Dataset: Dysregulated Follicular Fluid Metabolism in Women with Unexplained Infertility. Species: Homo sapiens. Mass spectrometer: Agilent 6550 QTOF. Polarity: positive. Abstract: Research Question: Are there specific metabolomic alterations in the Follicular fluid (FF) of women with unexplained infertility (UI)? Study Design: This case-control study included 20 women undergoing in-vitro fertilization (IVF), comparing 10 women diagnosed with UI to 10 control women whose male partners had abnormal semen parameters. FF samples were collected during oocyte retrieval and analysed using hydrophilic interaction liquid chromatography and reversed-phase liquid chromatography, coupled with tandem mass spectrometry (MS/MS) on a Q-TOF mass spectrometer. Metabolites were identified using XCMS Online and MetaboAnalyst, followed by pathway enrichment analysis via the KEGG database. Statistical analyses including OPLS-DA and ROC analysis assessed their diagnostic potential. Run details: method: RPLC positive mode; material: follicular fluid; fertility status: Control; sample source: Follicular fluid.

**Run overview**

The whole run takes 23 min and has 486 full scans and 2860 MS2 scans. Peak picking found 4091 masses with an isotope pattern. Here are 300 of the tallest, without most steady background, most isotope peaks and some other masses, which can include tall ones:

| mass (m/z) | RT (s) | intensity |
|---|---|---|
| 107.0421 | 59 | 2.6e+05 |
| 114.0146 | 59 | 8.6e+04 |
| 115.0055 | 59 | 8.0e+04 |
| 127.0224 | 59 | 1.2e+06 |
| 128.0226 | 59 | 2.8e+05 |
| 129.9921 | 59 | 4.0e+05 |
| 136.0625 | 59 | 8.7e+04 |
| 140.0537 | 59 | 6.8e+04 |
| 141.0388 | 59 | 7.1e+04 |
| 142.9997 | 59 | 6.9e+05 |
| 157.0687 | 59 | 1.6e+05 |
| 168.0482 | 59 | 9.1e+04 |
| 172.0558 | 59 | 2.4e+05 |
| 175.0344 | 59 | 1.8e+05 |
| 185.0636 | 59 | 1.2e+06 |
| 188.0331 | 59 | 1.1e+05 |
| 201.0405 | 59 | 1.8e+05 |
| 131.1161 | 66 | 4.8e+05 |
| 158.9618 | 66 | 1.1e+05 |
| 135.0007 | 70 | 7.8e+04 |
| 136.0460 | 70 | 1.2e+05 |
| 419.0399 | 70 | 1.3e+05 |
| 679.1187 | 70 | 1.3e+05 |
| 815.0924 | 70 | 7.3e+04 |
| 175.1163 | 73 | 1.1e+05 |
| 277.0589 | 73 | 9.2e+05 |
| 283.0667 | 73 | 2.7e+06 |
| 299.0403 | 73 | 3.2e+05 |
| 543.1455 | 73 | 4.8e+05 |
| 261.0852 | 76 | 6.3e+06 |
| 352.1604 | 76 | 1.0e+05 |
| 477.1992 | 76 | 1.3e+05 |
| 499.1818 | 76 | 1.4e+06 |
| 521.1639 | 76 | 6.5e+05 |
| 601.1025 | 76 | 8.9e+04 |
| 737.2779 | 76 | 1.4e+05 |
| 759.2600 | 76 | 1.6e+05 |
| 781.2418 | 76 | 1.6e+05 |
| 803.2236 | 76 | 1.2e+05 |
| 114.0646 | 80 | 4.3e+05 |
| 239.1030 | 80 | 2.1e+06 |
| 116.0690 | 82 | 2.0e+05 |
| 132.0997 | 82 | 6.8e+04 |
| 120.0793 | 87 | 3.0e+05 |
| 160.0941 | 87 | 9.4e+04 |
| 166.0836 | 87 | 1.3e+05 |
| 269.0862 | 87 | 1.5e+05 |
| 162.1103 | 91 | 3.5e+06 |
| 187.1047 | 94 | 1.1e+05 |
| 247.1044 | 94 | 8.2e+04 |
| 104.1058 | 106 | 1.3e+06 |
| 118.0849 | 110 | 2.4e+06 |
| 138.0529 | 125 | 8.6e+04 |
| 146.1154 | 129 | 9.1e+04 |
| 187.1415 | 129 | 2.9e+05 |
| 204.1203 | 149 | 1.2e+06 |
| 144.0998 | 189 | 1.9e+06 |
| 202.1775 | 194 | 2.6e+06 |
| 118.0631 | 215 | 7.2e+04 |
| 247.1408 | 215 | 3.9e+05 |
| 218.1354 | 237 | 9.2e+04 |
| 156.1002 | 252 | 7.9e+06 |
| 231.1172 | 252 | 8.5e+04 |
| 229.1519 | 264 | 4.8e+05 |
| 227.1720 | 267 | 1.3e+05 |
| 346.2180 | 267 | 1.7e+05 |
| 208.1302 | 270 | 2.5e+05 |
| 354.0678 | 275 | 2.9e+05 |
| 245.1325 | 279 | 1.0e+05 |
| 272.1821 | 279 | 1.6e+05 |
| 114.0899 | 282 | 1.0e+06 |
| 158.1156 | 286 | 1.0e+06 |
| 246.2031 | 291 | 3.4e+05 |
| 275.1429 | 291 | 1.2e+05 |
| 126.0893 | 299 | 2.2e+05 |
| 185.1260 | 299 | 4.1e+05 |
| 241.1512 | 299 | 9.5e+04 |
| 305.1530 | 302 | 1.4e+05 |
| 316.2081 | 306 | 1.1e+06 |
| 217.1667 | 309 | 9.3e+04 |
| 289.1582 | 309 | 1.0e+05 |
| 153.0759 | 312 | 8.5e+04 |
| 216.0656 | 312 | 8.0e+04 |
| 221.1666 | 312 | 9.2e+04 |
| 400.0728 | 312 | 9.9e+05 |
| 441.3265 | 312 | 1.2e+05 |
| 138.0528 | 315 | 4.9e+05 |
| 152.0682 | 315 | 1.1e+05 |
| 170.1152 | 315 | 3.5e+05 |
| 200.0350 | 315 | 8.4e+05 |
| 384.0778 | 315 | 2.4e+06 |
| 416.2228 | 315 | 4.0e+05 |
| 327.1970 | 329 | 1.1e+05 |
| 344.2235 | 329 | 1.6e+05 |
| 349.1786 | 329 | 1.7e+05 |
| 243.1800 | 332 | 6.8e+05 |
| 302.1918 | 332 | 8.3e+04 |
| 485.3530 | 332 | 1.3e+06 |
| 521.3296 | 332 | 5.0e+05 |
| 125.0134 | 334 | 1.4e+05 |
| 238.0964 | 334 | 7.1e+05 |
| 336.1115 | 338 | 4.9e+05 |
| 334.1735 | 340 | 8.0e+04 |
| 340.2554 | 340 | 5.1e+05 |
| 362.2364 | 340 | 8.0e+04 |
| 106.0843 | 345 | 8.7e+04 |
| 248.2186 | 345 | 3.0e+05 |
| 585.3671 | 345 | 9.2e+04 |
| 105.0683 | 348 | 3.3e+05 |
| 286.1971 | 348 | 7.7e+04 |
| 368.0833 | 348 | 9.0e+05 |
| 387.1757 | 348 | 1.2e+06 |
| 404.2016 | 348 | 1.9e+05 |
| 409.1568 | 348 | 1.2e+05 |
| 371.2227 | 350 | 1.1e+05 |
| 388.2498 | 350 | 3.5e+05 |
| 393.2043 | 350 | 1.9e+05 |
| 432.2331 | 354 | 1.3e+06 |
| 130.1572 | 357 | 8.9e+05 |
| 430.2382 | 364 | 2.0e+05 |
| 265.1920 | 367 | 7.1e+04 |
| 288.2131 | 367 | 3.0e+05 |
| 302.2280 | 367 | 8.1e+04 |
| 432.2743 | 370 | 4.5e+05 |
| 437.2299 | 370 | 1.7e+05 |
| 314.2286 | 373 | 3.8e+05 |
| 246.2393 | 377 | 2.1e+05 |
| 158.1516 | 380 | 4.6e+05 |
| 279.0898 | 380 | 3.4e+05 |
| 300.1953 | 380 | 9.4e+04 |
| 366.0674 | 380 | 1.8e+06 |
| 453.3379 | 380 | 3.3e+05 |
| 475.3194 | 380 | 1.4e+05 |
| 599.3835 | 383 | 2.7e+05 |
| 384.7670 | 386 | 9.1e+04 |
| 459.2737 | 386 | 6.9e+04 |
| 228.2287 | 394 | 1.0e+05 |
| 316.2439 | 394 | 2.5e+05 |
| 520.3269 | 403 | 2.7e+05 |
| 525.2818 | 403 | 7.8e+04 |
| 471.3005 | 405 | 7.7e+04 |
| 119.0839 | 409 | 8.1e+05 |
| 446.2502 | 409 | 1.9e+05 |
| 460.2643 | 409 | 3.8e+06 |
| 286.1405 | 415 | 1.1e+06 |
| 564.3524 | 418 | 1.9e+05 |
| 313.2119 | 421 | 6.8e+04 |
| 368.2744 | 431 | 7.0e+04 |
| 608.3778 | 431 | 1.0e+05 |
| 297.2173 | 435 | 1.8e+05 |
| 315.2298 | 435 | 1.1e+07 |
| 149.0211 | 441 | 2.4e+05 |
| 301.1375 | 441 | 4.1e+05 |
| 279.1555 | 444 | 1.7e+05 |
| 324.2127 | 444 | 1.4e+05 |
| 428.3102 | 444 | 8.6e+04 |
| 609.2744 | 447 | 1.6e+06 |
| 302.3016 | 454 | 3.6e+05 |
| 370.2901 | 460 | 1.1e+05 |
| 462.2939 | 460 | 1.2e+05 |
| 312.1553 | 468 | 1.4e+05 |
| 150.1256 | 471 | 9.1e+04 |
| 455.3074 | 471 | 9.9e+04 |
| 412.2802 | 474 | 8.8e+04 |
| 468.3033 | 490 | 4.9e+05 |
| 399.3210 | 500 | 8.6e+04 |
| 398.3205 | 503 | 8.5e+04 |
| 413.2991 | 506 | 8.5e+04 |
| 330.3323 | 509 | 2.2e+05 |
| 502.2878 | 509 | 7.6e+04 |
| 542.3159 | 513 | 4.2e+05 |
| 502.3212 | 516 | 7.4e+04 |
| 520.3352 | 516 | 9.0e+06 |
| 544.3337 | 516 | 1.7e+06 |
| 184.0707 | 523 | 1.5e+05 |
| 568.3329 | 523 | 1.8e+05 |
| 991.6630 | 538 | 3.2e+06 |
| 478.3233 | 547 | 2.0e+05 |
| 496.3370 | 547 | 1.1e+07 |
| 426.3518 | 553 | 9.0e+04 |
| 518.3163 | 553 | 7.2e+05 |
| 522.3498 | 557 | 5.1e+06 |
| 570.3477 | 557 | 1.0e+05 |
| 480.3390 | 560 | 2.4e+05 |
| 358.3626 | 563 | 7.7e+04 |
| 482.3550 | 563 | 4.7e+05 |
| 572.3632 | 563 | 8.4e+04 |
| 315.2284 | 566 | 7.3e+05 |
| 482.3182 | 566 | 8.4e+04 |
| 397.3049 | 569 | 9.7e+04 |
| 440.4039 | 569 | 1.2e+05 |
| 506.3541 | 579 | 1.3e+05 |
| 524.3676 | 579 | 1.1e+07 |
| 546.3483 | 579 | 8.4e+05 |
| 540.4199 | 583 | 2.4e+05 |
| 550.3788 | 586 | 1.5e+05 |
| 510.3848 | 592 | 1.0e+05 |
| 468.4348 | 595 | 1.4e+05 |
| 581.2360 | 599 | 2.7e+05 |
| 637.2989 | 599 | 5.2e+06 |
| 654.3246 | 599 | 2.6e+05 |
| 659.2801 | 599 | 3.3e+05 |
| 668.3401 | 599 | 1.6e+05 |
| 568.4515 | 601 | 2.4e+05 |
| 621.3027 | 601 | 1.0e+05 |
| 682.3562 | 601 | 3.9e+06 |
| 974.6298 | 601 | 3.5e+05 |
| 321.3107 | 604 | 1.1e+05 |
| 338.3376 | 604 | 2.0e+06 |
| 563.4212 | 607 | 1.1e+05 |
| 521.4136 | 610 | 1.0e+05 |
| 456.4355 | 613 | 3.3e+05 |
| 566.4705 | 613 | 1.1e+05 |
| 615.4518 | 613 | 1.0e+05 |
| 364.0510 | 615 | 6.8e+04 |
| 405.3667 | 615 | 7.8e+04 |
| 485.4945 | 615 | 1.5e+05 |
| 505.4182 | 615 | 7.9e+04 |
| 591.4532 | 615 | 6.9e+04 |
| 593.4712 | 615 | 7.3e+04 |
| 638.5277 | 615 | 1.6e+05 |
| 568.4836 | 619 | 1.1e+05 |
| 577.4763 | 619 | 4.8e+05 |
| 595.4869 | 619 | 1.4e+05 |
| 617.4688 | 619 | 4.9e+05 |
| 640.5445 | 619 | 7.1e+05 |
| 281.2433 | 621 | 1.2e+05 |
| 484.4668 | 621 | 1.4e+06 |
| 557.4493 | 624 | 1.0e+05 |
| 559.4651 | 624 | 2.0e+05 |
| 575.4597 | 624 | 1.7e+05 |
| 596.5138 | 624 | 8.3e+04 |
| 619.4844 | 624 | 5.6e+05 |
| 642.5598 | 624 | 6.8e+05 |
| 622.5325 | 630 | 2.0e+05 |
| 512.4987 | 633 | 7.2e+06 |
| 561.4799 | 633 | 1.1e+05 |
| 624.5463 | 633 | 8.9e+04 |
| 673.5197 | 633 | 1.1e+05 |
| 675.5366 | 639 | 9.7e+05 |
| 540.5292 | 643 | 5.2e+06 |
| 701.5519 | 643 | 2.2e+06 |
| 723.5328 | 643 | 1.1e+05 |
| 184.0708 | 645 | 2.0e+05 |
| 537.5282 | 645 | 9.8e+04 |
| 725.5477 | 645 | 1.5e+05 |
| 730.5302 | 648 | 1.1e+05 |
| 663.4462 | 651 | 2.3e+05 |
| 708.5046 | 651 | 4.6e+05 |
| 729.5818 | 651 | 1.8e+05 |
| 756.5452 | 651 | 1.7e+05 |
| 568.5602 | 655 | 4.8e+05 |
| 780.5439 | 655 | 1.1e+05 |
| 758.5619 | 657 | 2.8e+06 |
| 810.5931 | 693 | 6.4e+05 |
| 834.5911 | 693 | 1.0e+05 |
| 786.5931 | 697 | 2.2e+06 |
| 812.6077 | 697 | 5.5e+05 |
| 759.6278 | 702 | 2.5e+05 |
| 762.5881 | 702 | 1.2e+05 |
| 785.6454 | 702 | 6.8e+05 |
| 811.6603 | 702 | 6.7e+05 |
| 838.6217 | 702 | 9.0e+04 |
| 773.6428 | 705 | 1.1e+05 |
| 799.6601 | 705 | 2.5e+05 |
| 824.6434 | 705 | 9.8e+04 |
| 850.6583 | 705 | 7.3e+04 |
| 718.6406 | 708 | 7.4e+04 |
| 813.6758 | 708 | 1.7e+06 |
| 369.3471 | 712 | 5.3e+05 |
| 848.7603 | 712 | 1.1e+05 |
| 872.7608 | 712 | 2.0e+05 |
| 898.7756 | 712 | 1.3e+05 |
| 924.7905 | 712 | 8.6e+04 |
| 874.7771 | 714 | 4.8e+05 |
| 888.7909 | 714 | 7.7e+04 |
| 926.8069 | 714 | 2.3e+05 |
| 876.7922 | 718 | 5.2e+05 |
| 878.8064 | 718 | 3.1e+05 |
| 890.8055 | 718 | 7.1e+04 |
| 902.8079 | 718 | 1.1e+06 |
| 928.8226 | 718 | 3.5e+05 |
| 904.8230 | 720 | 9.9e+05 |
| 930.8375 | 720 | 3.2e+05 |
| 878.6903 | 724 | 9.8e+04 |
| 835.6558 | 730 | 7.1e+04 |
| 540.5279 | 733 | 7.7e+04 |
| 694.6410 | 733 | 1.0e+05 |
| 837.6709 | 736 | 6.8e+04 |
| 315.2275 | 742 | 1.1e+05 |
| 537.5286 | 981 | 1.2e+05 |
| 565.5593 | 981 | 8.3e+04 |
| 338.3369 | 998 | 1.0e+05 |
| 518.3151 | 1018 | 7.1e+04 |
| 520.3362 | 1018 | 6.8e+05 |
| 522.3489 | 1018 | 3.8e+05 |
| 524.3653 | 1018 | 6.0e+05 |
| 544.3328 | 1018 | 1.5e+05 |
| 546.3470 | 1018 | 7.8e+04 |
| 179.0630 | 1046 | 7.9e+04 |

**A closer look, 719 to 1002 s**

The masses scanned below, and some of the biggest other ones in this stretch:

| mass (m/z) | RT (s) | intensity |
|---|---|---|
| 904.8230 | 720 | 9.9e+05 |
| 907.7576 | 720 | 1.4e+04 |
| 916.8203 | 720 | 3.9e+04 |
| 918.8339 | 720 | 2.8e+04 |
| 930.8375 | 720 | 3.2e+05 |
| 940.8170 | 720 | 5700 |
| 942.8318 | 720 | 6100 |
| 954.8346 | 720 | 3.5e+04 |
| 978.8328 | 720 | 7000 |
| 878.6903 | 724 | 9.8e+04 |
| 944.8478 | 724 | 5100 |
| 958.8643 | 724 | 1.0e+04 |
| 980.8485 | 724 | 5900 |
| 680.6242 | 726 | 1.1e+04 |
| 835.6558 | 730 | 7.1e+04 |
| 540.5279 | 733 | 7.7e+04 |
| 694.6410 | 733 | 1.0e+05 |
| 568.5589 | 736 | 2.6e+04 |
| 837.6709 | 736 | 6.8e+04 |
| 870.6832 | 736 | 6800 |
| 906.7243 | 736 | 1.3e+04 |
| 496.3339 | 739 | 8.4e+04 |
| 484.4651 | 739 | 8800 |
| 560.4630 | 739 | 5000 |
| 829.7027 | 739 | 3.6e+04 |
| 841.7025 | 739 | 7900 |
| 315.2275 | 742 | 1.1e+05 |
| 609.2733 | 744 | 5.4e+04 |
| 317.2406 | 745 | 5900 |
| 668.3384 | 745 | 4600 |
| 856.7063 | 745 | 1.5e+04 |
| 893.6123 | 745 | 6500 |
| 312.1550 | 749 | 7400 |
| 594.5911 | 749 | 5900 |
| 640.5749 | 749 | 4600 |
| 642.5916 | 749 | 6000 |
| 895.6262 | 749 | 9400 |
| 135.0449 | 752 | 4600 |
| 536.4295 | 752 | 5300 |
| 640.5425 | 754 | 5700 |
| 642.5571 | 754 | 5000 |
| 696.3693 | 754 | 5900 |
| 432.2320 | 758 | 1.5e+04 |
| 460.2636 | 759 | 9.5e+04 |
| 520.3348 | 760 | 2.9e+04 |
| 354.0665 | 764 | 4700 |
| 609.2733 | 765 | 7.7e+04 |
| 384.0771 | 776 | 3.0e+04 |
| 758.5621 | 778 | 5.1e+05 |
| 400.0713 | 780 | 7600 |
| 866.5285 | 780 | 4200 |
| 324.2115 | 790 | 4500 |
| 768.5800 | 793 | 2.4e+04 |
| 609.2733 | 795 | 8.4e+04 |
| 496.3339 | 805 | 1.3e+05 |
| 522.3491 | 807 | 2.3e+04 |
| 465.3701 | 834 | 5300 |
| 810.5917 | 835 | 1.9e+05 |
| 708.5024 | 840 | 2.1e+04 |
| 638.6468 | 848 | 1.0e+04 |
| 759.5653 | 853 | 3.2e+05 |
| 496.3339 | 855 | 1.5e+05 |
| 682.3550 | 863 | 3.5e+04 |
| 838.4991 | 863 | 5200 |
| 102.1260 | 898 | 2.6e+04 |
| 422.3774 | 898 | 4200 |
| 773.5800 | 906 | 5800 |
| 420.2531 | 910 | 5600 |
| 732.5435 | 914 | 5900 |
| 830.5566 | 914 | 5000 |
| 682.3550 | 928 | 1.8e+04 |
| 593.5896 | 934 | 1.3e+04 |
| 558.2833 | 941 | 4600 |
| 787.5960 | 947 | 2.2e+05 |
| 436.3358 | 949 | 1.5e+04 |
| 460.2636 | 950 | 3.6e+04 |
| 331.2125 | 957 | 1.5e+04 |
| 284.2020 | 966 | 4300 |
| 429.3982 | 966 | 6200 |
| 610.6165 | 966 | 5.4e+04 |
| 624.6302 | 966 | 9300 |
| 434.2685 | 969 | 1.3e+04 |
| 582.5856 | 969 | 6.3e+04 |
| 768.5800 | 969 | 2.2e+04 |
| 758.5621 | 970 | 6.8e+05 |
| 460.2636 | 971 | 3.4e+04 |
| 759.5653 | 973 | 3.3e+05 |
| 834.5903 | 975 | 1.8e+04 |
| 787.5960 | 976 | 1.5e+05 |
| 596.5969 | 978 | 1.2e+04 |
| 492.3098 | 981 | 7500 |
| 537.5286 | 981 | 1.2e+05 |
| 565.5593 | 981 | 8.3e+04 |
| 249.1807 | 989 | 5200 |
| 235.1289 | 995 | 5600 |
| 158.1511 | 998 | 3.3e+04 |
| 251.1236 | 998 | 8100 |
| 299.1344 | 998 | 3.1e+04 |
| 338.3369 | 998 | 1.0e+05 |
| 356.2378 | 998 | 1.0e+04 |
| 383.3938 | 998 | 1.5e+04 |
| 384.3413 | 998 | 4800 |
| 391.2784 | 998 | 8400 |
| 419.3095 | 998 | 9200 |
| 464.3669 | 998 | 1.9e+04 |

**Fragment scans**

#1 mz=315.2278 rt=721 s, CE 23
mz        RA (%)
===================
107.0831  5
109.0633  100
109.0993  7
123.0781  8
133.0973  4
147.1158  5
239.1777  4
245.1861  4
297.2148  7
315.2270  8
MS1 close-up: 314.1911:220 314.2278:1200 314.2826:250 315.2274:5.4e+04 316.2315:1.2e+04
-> Tentatively progesterone, CC(=O)C1CCC2C3CCC4=CC(=O)CCC4(C)C3CCC12C or a related isomer (C21H30O2, [M+H]+). Class: Steroids and steroid derivatives. This scan alone may not settle the call.
Candidates for C21H30O2 [M+H]+, with the chance of each:
- 47% progesterone, CC(=O)C1CCC2C3CCC4=CC(=O)CCC4(C)C3CCC12C
- 14% CC(=O)C1CCC2C1CCC1(C)C2CCC2=CC(=O)CCC21C
- 9% C=C1CCC(O)CC1=CC=C1CCCC2(C)C(C(C)=O)CCC12
- 5% CC(C)C12CCC3C(CCC4=CC(=O)CCC43C)C1CCC2=O
- 3% CC(=O)C1CCC2C3CCC4=CCC(=O)CC4(C)C3CCC12C
- 22% other
Fragment ions:
- 315.2270 = precursor
- 239.1777 = C18H23+ loss of C3H8O2
- 147.1158 = C11H15+
- 109.0993 = C8H13+
- 109.0633 = C7H9O+

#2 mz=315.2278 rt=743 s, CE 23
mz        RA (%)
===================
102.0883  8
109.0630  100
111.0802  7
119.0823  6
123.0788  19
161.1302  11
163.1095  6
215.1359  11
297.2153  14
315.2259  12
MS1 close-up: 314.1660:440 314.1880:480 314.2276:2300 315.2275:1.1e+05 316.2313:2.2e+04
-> Tentatively progesterone, CC(=O)C1CCC2C3CCC4=CC(=O)CCC4(C)C3CCC12C or a related isomer (C21H30O2, [M+H]+). Class: Steroids and steroid derivatives. This scan alone may not settle the call.
Candidates for C21H30O2 [M+H]+, with the chance of each:
- 43% progesterone, CC(=O)C1CCC2C3CCC4=CC(=O)CCC4(C)C3CCC12C
- 12% CC(=O)C1CCC2C1CCC1(C)C2CCC2=CC(=O)CCC21C
- 8% C=C1CCC(O)CC1=CC=C1CCCC2(C)C(C(C)=O)CCC12
- 4% CC(C)C12CCC3C(CCC4=CC(=O)CCC43C)C1CCC2=O
- 3% CC(=O)C1CCC2C3CCC4=CCC(=O)CC4(C)C3CCC12C
- 30% other
Fragment ions:
- 315.2259 = precursor
- 163.1095 = C11H15O+
- 161.1302 = C12H17+
- 123.0788 = C8H11O+
- 111.0802 = C7H11O+
- 109.0630 = C7H9O+

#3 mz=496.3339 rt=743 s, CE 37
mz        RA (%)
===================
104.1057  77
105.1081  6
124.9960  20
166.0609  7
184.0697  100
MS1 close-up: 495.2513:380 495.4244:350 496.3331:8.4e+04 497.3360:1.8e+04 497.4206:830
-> The ion is C24H51NO7P+. This scan alone may not settle the call.

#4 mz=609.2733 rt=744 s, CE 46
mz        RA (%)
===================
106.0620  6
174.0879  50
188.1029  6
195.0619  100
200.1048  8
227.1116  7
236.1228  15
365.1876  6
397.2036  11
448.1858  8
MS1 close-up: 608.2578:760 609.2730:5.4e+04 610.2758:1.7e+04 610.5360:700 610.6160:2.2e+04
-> The ion is C33H41N2O9+.

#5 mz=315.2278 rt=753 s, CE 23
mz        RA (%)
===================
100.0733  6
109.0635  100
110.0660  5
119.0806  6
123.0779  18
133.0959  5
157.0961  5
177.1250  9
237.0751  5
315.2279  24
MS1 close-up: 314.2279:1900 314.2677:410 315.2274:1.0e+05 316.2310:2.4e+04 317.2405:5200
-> Tentatively progesterone, CC(=O)C1CCC2C3CCC4=CC(=O)CCC4(C)C3CCC12C or a related isomer (C21H30O2, [M+H]+). Class: Steroids and steroid derivatives. This scan alone may not settle the call.
Candidates for C21H30O2 [M+H]+, with the chance of each:
- 47% progesterone, CC(=O)C1CCC2C3CCC4=CC(=O)CCC4(C)C3CCC12C
- 14% CC(=O)C1CCC2C1CCC1(C)C2CCC2=CC(=O)CCC21C
- 9% C=C1CCC(O)CC1=CC=C1CCCC2(C)C(C(C)=O)CCC12
- 5% CC(C)C12CCC3C(CCC4=CC(=O)CCC43C)C1CCC2=O
- 3% CC(=O)C1CCC2C3CCC4=CCC(=O)CC4(C)C3CCC12C
- 22% other
Fragment ions:
- 315.2279 = precursor
- 177.1250 = C12H17O+
- 109.0635 = C7H9O+

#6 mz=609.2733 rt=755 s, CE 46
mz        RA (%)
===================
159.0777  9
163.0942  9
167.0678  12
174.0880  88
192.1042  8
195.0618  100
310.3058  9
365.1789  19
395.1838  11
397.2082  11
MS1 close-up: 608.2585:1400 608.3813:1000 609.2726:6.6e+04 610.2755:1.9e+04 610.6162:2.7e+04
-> The ion is C33H41N2O9+. Class: Corynanthean-type alkaloids.
Fragment ions:
- 397.2082 = C23H29N2O4+
- 395.1838 = C24H27O5+
- 365.1789 = C16H29O9+
- 163.0942 = C7H15O4+

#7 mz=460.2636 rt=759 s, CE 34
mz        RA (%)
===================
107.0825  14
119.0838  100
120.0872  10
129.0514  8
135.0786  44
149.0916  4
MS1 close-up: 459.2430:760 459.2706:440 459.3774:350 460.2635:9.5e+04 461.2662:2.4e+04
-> Best ion formula, uncertain: C26H38NO6+. This scan alone may not settle the call.
Fragment ions:
- 135.0786 = C9H11O+
- 119.0838 = C9H11+

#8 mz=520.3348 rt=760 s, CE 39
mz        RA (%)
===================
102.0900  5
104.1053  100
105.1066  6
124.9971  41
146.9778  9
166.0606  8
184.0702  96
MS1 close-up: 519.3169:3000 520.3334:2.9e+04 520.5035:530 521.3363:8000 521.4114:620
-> The ion is C26H51NO7P+. This scan alone may not settle the call.

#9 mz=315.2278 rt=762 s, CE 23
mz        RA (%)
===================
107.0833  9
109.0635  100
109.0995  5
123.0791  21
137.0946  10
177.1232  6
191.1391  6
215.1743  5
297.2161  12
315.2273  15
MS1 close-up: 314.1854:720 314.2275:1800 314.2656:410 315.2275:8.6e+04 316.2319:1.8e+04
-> The ion is C21H31O2+. This scan alone may not settle the call.
Fragment ions:
- 315.2273 = precursor
- 137.0946 = C9H13O+
- 123.0791 = C8H11O+
- 109.0995 = C8H13+
- 109.0635 = C7H9O+

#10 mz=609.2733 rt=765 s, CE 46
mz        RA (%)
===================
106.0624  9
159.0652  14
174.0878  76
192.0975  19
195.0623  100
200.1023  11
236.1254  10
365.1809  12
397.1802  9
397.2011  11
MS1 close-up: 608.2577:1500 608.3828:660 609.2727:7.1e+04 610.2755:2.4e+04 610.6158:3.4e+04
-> The ion is C33H41N2O9+. Class: Corynanthean-type alkaloids.
Fragment ions:
- 397.2011 = C27H27NO2+•
- 397.1802 = C20H29O8+
- 236.1254 = C13H18NO3+

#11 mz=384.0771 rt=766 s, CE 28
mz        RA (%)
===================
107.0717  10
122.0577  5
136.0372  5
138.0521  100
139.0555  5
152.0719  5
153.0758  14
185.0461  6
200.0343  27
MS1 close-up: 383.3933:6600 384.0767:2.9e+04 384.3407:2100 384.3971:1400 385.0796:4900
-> Formula: undetermined. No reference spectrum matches.

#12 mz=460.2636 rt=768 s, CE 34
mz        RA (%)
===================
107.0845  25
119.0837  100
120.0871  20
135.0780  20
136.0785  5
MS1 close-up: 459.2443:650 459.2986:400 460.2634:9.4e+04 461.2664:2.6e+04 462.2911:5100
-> The ion is C26H38NO6+. This scan alone may not settle the call.
Fragment ions:
- 119.0837 = C9H11+
- 107.0845 = C8H11+

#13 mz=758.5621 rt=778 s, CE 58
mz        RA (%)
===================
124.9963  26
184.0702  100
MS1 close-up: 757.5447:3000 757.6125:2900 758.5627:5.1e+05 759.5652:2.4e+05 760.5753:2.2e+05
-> The ion is C42H81NO8P+. This scan alone may not settle the call.

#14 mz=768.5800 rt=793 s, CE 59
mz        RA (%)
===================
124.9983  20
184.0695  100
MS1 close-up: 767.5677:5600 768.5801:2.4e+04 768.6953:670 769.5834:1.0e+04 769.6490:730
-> Best ion formula, uncertain: C44H81NO7P+. The selected precursor is its M+2 isotope peak.

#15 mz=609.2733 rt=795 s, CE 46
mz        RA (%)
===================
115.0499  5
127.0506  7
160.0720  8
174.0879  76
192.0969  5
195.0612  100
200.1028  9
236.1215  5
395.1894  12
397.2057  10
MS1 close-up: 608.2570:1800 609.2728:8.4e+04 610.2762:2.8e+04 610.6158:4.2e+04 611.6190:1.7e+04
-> The ion is C33H41N2O9+.

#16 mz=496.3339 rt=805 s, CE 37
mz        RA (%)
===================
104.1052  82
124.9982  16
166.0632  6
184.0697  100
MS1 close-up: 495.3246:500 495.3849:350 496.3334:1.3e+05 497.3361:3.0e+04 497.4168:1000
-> The ion is C24H51NO7P+.

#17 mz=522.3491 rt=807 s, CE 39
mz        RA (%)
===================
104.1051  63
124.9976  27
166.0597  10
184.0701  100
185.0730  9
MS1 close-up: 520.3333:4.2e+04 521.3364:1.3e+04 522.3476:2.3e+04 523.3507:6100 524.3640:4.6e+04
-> The ion is C26H53NO7P+. This scan alone may not settle the call.

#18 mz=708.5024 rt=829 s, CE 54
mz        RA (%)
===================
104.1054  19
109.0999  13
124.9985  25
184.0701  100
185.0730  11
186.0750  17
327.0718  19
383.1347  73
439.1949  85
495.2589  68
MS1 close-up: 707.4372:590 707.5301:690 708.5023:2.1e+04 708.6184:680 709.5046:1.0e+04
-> By mass alone: 109.0999 C8H13+, 104.1054 C5H14NO+. Possible markers: 104.1054 (choline). Formula: undetermined. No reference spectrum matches.

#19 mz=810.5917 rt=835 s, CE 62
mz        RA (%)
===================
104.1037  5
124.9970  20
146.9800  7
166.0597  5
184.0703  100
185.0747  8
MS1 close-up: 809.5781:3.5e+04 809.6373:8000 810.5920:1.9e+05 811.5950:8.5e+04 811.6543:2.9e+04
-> The ion is C46H85NO8P+. This scan alone may not settle the call.

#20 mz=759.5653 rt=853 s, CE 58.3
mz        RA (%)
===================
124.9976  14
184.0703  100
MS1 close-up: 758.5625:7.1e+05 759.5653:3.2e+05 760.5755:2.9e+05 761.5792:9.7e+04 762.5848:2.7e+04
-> The ion is C42H81NO8P+. The selected precursor is its M+1 isotope peak.

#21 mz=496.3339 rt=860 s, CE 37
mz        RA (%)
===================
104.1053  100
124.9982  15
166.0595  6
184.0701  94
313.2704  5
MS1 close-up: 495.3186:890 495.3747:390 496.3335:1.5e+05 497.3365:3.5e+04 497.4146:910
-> The ion is C24H51NO7P+. Class: Glycerophospholipids. This scan alone may not settle the call.
Fragment ions:
- 313.2704 = C19H37O3+
- 124.9982 = C2H6O4P+
- 104.1053 = C5H14NO+

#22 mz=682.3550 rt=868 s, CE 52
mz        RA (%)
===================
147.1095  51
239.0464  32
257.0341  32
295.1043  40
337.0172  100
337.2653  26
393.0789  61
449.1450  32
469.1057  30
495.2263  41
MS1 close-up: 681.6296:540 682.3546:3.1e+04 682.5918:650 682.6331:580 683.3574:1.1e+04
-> Formula: undetermined. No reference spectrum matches.

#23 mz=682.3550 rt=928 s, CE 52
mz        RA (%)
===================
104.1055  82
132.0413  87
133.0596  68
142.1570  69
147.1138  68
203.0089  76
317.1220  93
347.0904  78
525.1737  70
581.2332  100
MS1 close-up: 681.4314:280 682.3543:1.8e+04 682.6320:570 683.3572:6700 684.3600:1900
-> By mass alone: 142.1570 C9H20N+, 104.1055 C5H14NO+. Possible markers: 104.1055 (choline). Formula: undetermined. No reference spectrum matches.

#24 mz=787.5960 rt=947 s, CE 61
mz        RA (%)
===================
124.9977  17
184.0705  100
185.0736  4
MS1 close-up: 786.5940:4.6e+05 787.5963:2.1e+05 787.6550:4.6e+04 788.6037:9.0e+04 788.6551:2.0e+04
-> The ion is C44H85NO8P+. Class: Glycerophospholipids. The selected precursor is its M+1 isotope peak.

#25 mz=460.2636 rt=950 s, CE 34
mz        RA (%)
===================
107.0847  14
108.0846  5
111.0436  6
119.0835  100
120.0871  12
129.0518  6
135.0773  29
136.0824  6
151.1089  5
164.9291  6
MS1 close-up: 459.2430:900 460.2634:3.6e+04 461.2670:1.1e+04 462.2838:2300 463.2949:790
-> Best ion formula, uncertain: C26H38NO6+. This scan alone may not settle the call. Much of the strong signal is not assigned to this ion.

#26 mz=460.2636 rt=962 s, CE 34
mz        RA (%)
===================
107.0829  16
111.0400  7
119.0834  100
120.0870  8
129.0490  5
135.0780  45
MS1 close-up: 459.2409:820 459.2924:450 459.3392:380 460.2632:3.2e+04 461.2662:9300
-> The ion is C26H38NO6+. This scan alone may not settle the call. Much of the strong signal is not assigned to this ion.

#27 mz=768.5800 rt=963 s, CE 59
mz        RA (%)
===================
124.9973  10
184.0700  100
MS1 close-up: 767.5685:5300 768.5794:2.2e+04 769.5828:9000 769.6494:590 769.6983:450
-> Best ion formula, uncertain: C44H81NO7P+. The selected precursor is its M+2 isotope peak.

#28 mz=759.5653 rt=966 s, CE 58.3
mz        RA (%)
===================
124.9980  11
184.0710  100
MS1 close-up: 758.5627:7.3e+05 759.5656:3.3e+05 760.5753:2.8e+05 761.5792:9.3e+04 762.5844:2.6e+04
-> Likely the lipid PC 34:2 (C42H80NO8P, [M+H]+). The selected precursor is its M+1 isotope peak.

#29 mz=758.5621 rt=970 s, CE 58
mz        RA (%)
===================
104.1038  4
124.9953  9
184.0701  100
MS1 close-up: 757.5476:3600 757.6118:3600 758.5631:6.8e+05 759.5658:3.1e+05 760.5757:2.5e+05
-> The ion is C42H81NO8P+. This scan alone may not settle the call.

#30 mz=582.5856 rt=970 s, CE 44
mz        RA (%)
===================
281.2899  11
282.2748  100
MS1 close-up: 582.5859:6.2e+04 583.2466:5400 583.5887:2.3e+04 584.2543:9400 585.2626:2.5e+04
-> Best ion formula, uncertain: C36H76N3O2+. Another ion of the same compound would help confirm this. Much of the strong signal is not assigned to this ion.

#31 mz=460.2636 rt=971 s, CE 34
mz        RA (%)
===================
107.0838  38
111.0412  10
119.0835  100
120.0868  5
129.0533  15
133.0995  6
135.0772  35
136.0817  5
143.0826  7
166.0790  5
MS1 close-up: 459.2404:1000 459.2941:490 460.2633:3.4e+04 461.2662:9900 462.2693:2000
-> The ion is C26H38NO6+. This scan alone may not settle the call. Much of the strong signal is not assigned to this ion.

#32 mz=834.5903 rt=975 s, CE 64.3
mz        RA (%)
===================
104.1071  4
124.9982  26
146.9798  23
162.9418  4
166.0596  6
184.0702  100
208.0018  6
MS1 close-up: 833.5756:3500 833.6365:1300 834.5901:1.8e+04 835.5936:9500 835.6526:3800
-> The ion is C46H86NNaO8P+. Another ion of the same compound would help confirm this.

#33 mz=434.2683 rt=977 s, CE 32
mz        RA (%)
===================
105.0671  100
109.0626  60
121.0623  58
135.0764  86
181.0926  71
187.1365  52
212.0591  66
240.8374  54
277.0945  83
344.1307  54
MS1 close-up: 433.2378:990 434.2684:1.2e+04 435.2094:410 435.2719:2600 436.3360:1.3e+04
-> Formula: undetermined. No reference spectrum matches.

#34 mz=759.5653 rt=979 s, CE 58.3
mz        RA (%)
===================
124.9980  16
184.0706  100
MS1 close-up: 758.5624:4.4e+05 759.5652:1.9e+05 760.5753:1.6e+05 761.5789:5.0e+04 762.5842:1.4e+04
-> The ion is C42H81NO8P+. Class: Glycerophospholipids. The selected precursor is its M+1 isotope peak.

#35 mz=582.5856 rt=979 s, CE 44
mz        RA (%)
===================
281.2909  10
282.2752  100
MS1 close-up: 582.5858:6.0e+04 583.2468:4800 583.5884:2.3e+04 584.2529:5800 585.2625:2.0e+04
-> Best ion formula, uncertain: C36H76N3O2+.
Candidates for C36H72N2O2 [M+NH4]+, with the chance of each:
- 43% N-[2-(hexadecanoylamino)ethyl]octadecanamide, CCCCCCCCCCCCCCCCCC(=O)NCCNC(=O)CCCCCCCCCCCCCCC
- 57% other
Fragment ions:
- 282.2752 = C18H36NO+

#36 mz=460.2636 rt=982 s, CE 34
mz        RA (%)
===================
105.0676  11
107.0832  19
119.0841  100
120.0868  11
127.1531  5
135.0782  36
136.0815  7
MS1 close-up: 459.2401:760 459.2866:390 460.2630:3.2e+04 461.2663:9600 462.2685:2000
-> The ion is C26H38NO6+. This scan alone may not settle the call.
Fragment ions:
- 119.0841 = C9H11+

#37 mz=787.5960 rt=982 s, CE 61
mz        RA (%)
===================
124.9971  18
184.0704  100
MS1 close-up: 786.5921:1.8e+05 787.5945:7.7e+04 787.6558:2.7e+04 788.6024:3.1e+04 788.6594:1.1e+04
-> The ion is C44H85NO8P+. Class: Glycerophospholipids. The selected precursor is its M+1 isotope peak.

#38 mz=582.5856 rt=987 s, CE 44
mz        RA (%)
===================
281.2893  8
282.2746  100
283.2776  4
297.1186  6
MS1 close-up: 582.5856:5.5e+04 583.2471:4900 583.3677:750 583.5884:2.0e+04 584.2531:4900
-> The ion is C36H76N3O2+. Another ion of the same compound would help confirm this. Much of the strong signal is not assigned to this ion.

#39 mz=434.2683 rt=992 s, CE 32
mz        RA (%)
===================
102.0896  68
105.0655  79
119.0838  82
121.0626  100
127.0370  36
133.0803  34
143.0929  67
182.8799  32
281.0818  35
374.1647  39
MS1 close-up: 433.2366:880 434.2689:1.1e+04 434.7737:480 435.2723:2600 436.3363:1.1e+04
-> By mass alone: 119.0838 C9H11+. Formula: undetermined. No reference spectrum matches.

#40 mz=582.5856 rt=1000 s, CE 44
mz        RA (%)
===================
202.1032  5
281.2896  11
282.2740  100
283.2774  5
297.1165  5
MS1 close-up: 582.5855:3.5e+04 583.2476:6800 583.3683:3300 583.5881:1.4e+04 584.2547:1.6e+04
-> The ion is C36H76N3O2+. Another ion of the same compound would help confirm this. Much of the strong signal is not assigned to this ion.

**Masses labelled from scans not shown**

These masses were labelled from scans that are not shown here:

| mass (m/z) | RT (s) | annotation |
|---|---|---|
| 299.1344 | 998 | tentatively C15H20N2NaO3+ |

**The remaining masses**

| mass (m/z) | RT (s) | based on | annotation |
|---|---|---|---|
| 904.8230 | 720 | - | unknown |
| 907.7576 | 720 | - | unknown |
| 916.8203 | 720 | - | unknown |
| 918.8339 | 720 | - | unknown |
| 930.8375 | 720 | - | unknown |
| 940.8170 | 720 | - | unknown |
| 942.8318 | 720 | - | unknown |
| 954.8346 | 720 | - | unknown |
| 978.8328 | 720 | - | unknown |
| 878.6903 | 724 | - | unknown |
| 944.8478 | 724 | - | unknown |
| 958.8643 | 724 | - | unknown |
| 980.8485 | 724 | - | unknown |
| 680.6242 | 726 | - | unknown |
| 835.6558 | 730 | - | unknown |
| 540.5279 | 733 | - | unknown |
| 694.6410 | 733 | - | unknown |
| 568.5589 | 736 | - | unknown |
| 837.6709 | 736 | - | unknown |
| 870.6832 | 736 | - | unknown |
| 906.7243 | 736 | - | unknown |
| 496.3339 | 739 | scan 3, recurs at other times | probably C24H51NO7P+ (perhaps background, or a peak's tail) |
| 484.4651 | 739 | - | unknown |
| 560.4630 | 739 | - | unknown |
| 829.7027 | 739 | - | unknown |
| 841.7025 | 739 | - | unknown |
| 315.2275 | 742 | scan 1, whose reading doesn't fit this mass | unknown |
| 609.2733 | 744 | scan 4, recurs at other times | probably C33H41N2O9+ (perhaps background, or a peak's tail) |
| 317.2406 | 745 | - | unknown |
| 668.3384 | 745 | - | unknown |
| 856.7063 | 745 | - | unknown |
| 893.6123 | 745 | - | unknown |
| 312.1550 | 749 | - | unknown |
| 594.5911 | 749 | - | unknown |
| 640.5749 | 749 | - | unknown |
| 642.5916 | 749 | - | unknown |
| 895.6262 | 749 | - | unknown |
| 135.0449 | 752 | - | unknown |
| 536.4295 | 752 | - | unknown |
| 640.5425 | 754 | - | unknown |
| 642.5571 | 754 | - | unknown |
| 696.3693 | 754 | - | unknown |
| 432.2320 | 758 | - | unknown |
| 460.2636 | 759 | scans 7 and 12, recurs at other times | tentatively C26H38NO6+ (perhaps background, or a peak's tail) |
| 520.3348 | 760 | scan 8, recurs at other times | probably C26H51NO7P+ (perhaps background, or a peak's tail) |
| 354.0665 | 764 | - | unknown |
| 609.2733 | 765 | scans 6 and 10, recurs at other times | C33H41N2O9+ (perhaps background, or a peak's tail) |
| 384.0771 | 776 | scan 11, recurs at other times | unknown (perhaps background, or a peak's tail) |
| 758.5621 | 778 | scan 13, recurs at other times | probably C42H81NO8P+ (perhaps background, or a peak's tail) |
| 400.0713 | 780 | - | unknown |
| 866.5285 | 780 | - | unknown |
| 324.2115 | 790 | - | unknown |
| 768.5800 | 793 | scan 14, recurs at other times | perhaps an isotope peak of C44H81NO7P+ (perhaps background, or a peak's tail) |
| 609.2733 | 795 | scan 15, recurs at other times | probably C33H41N2O9+ (perhaps background, or a peak's tail) |
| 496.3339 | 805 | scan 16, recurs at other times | probably C24H51NO7P+ (perhaps background, or a peak's tail) |
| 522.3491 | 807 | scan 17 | probably C26H53NO7P+ |
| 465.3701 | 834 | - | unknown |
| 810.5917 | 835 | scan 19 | probably C46H85NO8P+ |
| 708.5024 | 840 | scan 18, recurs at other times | unknown (perhaps background, or a peak's tail) |
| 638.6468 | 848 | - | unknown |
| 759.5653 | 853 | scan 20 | perhaps an isotope peak of C42H81NO8P+ |
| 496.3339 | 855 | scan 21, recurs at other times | probably C24H51NO7P+ (perhaps background, or a peak's tail) |
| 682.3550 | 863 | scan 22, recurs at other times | unknown (perhaps background, or a peak's tail) |
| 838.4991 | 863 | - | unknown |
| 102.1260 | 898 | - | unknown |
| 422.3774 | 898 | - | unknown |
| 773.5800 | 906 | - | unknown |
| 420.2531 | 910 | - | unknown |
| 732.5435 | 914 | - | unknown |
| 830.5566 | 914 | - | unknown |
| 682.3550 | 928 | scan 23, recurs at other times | unknown (perhaps background, or a peak's tail) |
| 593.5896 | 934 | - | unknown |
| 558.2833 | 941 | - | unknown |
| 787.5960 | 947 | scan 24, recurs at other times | perhaps an isotope peak of C44H85NO8P+ (perhaps background, or a peak's tail) |
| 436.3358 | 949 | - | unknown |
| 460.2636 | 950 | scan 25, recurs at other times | tentatively C26H38NO6+ (the spectrum may be mixed) (perhaps background, or a peak's tail) |
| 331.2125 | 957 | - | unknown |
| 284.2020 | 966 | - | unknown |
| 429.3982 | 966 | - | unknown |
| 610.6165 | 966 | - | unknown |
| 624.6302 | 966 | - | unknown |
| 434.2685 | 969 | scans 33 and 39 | unknown |
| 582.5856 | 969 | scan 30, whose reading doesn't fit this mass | unknown |
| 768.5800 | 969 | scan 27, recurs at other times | perhaps an isotope peak of C44H81NO7P+ (perhaps background, or a peak's tail) |
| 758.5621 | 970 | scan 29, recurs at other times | probably C42H81NO8P+ (perhaps background, or a peak's tail) |
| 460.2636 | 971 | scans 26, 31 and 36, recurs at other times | probably C26H38NO6+ (the spectrum may be mixed) (perhaps background, or a peak's tail) |
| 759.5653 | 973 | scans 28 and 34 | perhaps an isotope peak of C42H81NO8P+ |
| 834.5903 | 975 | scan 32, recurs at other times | probably C46H86NNaO8P+ (perhaps background, or a peak's tail) |
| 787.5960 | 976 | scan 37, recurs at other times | perhaps an isotope peak of C44H85NO8P+ (perhaps background, or a peak's tail) |
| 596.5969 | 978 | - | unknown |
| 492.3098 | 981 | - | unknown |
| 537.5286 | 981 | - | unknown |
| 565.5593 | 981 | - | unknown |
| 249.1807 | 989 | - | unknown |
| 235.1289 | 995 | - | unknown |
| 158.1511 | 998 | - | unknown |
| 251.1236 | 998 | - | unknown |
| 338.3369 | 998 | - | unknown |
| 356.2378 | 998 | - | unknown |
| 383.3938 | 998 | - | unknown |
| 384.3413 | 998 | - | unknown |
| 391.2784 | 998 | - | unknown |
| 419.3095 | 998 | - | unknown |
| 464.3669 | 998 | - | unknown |